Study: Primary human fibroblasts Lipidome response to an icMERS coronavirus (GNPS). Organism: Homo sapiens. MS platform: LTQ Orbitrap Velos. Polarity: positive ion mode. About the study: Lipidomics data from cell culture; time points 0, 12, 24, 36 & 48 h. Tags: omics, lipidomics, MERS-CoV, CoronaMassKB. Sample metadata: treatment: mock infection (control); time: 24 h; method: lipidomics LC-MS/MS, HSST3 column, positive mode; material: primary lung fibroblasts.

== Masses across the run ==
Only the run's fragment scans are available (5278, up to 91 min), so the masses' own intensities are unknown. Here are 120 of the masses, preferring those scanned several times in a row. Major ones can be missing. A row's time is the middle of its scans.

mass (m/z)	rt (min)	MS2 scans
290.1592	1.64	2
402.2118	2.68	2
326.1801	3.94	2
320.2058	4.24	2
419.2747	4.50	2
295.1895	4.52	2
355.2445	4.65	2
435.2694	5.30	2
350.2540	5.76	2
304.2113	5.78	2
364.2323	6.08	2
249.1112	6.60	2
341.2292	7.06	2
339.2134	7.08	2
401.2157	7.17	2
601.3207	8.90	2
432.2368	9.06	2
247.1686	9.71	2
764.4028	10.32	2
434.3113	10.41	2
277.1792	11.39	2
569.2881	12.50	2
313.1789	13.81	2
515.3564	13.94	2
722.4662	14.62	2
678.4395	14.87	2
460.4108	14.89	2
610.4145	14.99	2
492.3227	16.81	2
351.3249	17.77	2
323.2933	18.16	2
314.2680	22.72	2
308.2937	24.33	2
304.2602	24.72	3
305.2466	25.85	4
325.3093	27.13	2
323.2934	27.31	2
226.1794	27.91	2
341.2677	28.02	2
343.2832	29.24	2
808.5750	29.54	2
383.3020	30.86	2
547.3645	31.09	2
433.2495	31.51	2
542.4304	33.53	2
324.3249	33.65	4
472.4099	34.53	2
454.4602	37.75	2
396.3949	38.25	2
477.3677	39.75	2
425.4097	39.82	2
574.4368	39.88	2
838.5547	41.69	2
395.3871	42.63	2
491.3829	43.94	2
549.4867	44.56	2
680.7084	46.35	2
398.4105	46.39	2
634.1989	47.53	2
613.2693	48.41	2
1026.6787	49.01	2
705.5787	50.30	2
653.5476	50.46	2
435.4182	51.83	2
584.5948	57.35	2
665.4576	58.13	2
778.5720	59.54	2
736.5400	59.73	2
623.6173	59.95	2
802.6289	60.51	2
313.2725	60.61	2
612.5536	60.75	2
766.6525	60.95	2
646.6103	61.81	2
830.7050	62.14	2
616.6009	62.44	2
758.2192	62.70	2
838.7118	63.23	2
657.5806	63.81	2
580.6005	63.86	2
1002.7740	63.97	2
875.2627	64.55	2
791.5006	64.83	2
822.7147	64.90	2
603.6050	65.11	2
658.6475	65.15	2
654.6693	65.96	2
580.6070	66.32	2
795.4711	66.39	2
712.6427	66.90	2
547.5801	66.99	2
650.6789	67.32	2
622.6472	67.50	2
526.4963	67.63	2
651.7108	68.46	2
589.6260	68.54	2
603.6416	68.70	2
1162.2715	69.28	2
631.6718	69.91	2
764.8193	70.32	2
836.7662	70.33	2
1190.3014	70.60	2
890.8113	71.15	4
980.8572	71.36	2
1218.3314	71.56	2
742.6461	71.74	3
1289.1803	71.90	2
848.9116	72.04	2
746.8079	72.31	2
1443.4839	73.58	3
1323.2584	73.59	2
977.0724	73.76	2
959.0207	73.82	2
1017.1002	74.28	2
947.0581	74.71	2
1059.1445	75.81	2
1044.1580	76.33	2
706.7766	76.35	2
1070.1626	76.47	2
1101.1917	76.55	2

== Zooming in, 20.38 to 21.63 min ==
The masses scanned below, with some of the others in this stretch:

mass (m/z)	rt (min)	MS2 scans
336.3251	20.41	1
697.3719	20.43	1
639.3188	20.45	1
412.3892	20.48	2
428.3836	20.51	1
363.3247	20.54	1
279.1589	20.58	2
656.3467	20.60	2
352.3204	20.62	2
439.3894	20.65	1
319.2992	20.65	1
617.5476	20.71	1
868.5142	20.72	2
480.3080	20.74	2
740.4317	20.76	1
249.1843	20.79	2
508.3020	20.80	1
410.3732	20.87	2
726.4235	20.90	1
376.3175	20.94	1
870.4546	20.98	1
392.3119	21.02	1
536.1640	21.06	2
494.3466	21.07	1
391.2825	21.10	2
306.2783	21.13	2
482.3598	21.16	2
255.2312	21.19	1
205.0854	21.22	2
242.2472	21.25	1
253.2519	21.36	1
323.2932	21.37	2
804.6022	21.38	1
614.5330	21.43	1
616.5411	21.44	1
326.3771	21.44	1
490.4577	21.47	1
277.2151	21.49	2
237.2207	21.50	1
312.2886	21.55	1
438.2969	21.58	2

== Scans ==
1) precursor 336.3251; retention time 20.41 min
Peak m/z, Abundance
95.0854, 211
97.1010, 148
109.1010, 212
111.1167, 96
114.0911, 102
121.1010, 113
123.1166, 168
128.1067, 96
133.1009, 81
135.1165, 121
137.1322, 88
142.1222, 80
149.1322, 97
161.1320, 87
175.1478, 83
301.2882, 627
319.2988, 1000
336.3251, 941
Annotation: A weak lead: FA 22:2 amide, C22H41NO, [M+H]+.
Peak assignments:
  95.0854 C7H11+
  97.1010 C7H13+
  109.1010 C8H13+
  111.1167 C8H15+
  114.0911 C6H12NO+
  121.1010 C9H13+
  123.1166 C9H15+
  128.1067 C7H14NO+
  133.1009 C10H13+
  135.1165 C10H15+
  137.1322 C10H17+
  142.1222 C8H16NO+
  149.1322 C11H17+
  161.1320 C12H17+
  175.1478 C13H19+
  301.2882 C22H37+ loss of H2O + NH3
  319.2988 C22H39O+ loss of NH3
  336.3251 C22H42NO+ precursor

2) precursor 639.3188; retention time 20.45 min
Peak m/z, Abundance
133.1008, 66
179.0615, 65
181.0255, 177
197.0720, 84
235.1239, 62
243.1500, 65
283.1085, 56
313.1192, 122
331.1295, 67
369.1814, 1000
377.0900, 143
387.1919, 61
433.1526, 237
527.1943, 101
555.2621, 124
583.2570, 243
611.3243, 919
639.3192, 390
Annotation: Ranked ion formulas (unconfirmed): C33H53O8P2+ 0.53. Top candidate: [M+H]+ of C33H52O8P2. Under C33H53O8P2+: fragments: 611.3243 C32H53O7P2+, 583.2570 C29H45O8P2+, 555.2621 C28H45O7P2+, 527.1943 C25H37O8P2+, 433.1526 C19H31O7P2+, 377.0900 C15H23O7P2+, 369.1814 C19H30O5P+, 313.1192 C15H22O5P+, 283.1085 C14H20O4P+, 181.0255 C5H10O5P+, 133.1008 C10H13+. Mass differences fit CO to 611.3243, C4H8 to 583.2570.

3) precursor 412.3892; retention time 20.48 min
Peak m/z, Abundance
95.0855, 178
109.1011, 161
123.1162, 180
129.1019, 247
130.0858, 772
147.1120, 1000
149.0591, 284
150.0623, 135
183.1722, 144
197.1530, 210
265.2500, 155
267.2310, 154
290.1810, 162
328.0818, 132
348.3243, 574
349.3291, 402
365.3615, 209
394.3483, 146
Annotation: Ranked ion formulas (unconfirmed): C24H50N3O2+ 0.09. Fragments with one fitting formula: 147.1120 C6H15N2O2+, 129.1019 C6H13N2O+, 123.1162 C9H15+, 109.1011 C8H13+, 95.0855 C7H11+.

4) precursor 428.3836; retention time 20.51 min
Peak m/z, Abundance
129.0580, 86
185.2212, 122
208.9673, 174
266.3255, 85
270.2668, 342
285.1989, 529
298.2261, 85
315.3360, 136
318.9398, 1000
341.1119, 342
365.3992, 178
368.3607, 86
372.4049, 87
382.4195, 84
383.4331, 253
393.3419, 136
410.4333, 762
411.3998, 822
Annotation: Tentative composition C24H50N3O3+. This scan alone may not settle the call. Some main peaks are unassigned, so the spectrum may be mixed.

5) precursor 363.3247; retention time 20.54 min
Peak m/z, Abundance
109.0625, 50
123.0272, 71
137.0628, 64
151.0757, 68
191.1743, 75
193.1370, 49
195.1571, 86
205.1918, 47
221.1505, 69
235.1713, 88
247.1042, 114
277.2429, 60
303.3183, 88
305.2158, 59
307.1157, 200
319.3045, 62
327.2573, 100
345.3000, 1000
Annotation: Tentative composition C24H43O2+. This scan alone may not settle the call. Some main peaks are unassigned, so the spectrum may be mixed.

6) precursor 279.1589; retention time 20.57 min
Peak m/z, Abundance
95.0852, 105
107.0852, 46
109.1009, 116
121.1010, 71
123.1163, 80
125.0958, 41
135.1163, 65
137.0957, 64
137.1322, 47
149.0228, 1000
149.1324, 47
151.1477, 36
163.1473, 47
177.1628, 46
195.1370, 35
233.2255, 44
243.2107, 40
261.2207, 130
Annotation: Ion C16H23O4+, likely [M+H]+ of C16H22O4; structure open. Class: Benzene and substituted derivatives.
Structure candidates for C16H22O4 [M+H]+, most likely first:
  Dibutyl phthalate, CCCCOC(=O)c1ccccc1C(=O)OCCCC (0.20)
  Diisobutyl phthalate, CC(C)COC(=O)c1ccccc1C(=O)OCC(C)C (0.11)
  MEHP, CCCCC(CC)COC(=O)c1ccccc1C(=O)O (0.06)
  Octyl hydrogen phthalate, CCCCCCCCOC(=O)c1ccccc1C(=O)O (0.04)
  other (0.59)
Peak assignments:
  95.0852 C7H11+
  107.0852 C8H11+
  109.1009 C8H13+
  121.1010 C9H13+
  123.1163 C9H15+
  125.0958 C8H13O+
  135.1163 C10H15+
  137.0957 C9H13O+
  137.1322 C10H17+
  149.0228 C8H5O3+
  149.1324 C11H17+
  163.1473 C12H19+
  177.1628 C13H21+

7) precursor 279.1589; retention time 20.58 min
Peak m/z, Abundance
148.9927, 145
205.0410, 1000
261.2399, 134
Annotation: The ion is C16H23O4+. This scan alone may not settle the call. Some main peaks are unassigned, so the spectrum may be mixed.

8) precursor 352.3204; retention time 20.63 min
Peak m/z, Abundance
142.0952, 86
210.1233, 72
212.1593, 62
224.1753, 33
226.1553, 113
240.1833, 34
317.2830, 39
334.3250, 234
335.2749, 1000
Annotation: Tentative composition C22H42NO2+. This scan alone may not settle the call. Some main peaks are unassigned, so the spectrum may be mixed.

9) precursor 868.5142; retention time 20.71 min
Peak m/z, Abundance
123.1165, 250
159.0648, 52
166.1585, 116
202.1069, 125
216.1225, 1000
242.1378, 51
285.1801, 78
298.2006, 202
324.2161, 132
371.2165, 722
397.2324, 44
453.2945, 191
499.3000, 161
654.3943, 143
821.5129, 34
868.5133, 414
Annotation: Fragments with one fitting formula: 166.1585 C11H20N+, 123.1165 C9H15+.

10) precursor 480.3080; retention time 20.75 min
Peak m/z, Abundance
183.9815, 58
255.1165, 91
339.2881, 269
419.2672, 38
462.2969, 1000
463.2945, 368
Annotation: A weak lead: LPE 18:1, C23H46NO7P, [M+H]+.
Peak assignments:
  339.2881 C21H39O3+
  462.2969 C23H45NO6P+ loss of H2O

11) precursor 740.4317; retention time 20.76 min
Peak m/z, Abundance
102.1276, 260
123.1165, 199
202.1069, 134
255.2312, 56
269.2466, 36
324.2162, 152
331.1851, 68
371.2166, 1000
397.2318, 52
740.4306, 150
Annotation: Fragments with one fitting formula: 123.1165 C9H15+, 102.1276 C6H16N+.

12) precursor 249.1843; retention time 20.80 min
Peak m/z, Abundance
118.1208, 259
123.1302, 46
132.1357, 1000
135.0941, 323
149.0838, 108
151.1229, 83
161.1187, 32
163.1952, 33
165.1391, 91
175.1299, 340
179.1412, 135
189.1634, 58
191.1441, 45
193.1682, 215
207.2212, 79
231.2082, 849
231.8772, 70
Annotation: The ion is C16H25O2+. This scan alone may not settle the call. Some main peaks are unassigned, so the spectrum may be mixed.

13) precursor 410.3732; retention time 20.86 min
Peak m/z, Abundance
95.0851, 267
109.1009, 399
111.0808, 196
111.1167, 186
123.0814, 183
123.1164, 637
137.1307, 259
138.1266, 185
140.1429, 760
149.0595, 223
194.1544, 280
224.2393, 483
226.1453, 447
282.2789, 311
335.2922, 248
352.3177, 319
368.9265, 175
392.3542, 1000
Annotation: Fragments with one fitting formula: 140.1429 C9H18N+, 138.1266 C9H16N+, 123.1164 C9H15+, 111.1167 C8H15+, 111.0808 C7H11O+, 109.1009 C8H13+, 95.0851 C7H11+.

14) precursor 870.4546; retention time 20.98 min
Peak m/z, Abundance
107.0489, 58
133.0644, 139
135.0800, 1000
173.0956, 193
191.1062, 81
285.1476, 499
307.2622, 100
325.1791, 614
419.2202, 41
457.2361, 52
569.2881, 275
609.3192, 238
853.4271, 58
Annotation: Ion C54H64NO9+, likely [M+NH4]+ of C54H60O9; structure open. Class: Benzene and substituted derivatives.
Structure candidates for C54H60O9 [M+NH4]+, most likely first:
  CC1(C)c2ccc(cc2)OCC(O)COc2ccc(cc2)C(C)(C)c2ccc(cc2)OCC(O)COc2ccc(cc2)C(C)(C)c2ccc(cc2)OCC(O)COc2ccc1cc2 (0.16)
  CC(C)(c1ccc(O)cc1)c1ccc(OCC(O)COc2ccc(C(C)(C)c3ccc(OCC(O)COc4ccc(C(C)(C)c5ccc(OCC6CO6)cc5)cc4)cc3)cc2)cc1 (in silico) (0.06)
  C=C(C)c1ccccc1OCC(O)COc1ccc(C(C)(C)c2ccc(OCC(O)COc3ccc(C(C)(C)c4ccc(OCC(O)COc5ccccc5)cc4)cc3)cc2)cc1 (in silico) (0.03)
  other (0.75)
Peak assignments:
  107.0489 C7H7O+
  133.0644 C9H9O+
  135.0800 C9H11O+
  173.0956 C12H13O+
  191.1062 C12H15O2+
  285.1476 C18H21O3+
  307.2622 C20H35O2+
  325.1791 C21H25O3+
  419.2202 C27H31O4+
  457.2361 C30H33O4+
  569.2881 C36H41O6+
  609.3192 C39H45O6+
  853.4271 C54H61O9+ loss of NH3

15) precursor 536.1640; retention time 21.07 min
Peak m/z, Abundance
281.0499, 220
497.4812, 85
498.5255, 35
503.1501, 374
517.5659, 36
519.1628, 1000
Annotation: Reads as siloxane background ion. This scan alone may not settle the call.

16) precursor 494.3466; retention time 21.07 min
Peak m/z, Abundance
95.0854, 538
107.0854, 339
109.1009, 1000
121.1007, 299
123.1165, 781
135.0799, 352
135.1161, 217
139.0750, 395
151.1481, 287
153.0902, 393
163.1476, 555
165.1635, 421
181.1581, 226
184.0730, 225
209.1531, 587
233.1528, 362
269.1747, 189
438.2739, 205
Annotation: Ion C28H48NO6+, likely [M+NH4]+ of C28H44O6; structure open.
Peak assignments:
  95.0854 C7H11+
  107.0854 C8H11+
  109.1009 C8H13+
  121.1007 C9H13+
  123.1165 C9H15+
  135.0799 C9H11O+
  135.1161 C10H15+
  139.0750 C8H11O2+
  151.1481 C11H19+
  153.0902 C9H13O2+
  163.1476 C12H19+
  165.1635 C12H21+
  181.1581 C12H21O+
  209.1531 C13H21O2+
  233.1528 C15H21O2+
  269.1747 C15H25O4+

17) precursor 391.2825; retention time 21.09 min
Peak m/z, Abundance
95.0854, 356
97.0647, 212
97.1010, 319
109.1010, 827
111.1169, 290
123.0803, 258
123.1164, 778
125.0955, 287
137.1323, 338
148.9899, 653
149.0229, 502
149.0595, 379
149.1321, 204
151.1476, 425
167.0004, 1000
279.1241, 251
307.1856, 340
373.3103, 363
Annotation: Ion C24H39O4+, likely [M+H]+ of C24H38O4; structure open.
Peak assignments:
  95.0854 C7H11+
  97.0647 C6H9O+
  97.1010 C7H13+
  109.1010 C8H13+
  111.1169 C8H15+
  123.0803 C8H11O+
  123.1164 C9H15+
  125.0955 C8H13O+
  137.1323 C10H17+
  149.0229 C8H5O3+
  149.0595 C9H9O2+
  149.1321 C11H17+
  151.1476 C11H19+

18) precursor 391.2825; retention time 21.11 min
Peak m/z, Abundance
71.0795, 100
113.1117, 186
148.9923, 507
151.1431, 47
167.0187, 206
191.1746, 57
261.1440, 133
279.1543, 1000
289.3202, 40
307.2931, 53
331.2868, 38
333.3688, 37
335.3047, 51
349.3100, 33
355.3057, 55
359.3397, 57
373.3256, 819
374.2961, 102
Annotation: Tentative composition C24H39O4+. Some main peaks are unassigned, so the spectrum may be mixed.

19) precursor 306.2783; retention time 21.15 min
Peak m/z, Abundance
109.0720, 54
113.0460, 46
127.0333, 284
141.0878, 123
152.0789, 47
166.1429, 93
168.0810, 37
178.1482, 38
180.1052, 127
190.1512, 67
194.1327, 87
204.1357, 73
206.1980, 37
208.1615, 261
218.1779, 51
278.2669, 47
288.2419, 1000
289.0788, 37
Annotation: The ion is C20H36NO+. This scan alone may not settle the call. Some main peaks are unassigned, so the spectrum may be mixed.

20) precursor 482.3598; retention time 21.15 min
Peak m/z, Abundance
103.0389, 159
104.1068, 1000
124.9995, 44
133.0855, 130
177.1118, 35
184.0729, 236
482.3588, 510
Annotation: A weak lead: LPC O-16:0, C24H52NO6P, [M+H]+.
Peak assignments:
  103.0389 C4H7O3+
  104.1068 C5H14NO+
  124.9995 C2H6O4P+
  184.0729 C5H15NO4P+
  482.3588 C24H53NO6P+ precursor

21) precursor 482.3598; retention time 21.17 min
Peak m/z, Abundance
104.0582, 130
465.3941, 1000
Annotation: The ion is C24H53NO6P+. This scan alone may not settle the call. Some main peaks are unassigned, so the spectrum may be mixed.

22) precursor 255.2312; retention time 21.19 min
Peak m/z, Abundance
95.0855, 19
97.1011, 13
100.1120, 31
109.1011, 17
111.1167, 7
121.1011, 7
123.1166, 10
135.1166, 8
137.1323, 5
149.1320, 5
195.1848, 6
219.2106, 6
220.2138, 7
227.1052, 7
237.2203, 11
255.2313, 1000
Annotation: The ion is C16H31O2+.
Peak assignments:
  95.0855 C7H11+
  97.1011 C7H13+
  109.1011 C8H13+
  111.1167 C8H15+
  121.1011 C9H13+
  123.1166 C9H15+
  135.1166 C10H15+
  137.1323 C10H17+
  219.2106 C16H27+ loss of 2 H2O
  237.2203 C16H29O+ loss of H2O
  255.2313 C16H31O2+ precursor

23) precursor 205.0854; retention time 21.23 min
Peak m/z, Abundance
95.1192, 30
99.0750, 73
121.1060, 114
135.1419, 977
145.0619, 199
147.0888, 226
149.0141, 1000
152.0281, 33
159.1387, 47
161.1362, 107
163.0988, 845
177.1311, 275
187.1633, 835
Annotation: The ion is C12H13O3+. This scan alone may not settle the call. Some main peaks are unassigned, so the spectrum may be mixed.

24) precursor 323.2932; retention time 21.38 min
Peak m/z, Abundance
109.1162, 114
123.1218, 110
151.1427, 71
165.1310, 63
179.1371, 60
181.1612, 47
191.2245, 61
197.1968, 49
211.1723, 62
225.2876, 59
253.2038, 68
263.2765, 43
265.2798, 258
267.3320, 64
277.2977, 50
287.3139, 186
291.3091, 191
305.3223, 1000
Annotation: The ion is C21H39O2+. This scan alone may not settle the call. Some main peaks are unassigned, so the spectrum may be mixed.

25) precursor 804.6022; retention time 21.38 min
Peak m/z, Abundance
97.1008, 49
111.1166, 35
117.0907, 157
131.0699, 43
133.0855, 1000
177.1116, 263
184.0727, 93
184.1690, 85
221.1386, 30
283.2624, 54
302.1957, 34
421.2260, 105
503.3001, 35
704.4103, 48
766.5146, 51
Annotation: [M+NH4]+ of C40H82O14; a weak lead is CCCCCCCCCCCCCCOCCOCCOCCOCCOCCOCCOCCOCCOCCOCCOCCOCCOCCO or something close to it.
Structure candidates for C40H82O14 [M+NH4]+, most likely first:
  CCCCCCCCCCCCCCOCCOCCOCCOCCOCCOCCOCCOCCOCCOCCOCCOCCOCCO (0.30)
  other (0.70)
Peak assignments:
  97.1008 C7H13+
  117.0907 C6H13O2+
  131.0699 C6H11O3+
  133.0855 C6H13O3+
  177.1116 C8H17O4+
  184.1690 C11H22NO+
  283.2624 C18H35O2+

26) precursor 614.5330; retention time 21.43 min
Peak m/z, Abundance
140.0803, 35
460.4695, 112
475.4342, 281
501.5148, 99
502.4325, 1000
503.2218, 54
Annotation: Reads as inorganic or metal-containing ion. This scan alone may not settle the call.

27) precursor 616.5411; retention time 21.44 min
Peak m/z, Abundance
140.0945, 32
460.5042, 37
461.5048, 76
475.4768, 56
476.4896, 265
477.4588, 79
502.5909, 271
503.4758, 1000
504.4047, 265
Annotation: Reads as inorganic or metal-containing ion. This scan alone may not settle the call.

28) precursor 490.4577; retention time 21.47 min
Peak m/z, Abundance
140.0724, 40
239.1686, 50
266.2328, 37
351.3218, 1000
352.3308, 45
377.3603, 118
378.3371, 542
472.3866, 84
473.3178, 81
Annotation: Ion C28H56N7+, likely [M+H]+ of C28H55N7; structure open. This scan alone may not settle the call.
Peak assignments:
  351.3218 C19H39N6+

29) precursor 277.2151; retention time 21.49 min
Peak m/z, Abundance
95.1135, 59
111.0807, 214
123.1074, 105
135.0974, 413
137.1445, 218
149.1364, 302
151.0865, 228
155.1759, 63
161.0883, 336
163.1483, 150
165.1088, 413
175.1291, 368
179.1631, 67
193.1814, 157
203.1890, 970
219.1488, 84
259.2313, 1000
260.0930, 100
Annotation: The ion is C18H29O2+. This scan alone may not settle the call. Some main peaks are unassigned, so the spectrum may be mixed.

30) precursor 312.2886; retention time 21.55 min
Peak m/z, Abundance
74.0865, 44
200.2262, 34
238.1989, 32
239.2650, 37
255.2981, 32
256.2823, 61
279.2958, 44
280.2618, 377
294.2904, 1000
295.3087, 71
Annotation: Ion C19H38NO2+, likely [M+H]+ of C19H37NO2; structure open.

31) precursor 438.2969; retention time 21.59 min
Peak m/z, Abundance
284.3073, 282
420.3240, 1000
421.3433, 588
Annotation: The ion is C21H45NO6P+. This scan alone may not settle the call. Some main peaks are unassigned, so the spectrum may be mixed.

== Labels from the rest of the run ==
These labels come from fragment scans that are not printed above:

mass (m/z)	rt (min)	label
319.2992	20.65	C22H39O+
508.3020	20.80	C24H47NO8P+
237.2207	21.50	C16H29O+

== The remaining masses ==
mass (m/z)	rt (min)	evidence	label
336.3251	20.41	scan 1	tentatively FA 22:2 amide, C22H41NO [M+H]+, usually a lab contaminant
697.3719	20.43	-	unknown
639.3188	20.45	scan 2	unknown
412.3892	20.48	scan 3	unknown
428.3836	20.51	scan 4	tentatively C24H50N3O3+ (the spectrum may be mixed)
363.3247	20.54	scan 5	tentatively C24H43O2+ (the spectrum may be mixed)
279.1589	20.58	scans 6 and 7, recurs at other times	probably C16H22O4 [M+H]+ (perhaps background, or a peak's tail)
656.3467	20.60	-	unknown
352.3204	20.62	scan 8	tentatively C22H42NO2+ (the spectrum may be mixed)
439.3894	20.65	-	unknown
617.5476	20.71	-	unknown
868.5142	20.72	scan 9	unknown
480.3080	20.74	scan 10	tentatively LPE 18:1, C23H46NO7P [M+H]+
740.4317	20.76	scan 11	unknown
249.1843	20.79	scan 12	probably C16H25O2+ (the spectrum may be mixed)
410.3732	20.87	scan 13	unknown
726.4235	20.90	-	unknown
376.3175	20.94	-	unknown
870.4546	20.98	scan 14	probably C54H60O9 [M+NH4]+
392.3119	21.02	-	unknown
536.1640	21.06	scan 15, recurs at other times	probably a siloxane background ion (perhaps background, or a peak's tail)
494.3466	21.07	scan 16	probably C28H44O6 [M+NH4]+
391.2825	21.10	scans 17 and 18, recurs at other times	probably C24H38O4 [M+H]+ (perhaps background, or a peak's tail)
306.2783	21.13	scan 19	probably C20H36NO+ (the spectrum may be mixed)
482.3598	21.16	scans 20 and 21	tentatively LPC O-16:0, C24H52NO6P [M+H]+
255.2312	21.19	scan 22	C16H31O2+
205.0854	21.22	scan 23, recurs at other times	probably C12H13O3+ (the spectrum may be mixed) (perhaps background, or a peak's tail)
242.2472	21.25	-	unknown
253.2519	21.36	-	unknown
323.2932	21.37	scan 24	probably C21H39O2+ (the spectrum may be mixed)
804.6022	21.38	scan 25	tentatively CCCCCCCCCCCCCCOCCOCCOCCOCCOCCOCCOCCOCCOCCOCCOCCOCCOCCO or an isomer, C40H82O14 [M+NH4]+, usually a lab contaminant
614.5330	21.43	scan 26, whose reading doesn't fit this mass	unknown
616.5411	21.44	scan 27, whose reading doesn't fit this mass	unknown
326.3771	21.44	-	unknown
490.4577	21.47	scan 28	probably C28H55N7 [M+H]+
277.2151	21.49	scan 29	probably C18H29O2+ (the spectrum may be mixed)
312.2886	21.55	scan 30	probably C19H37NO2 [M+H]+
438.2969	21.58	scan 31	probably C21H45NO6P+ (the spectrum may be mixed)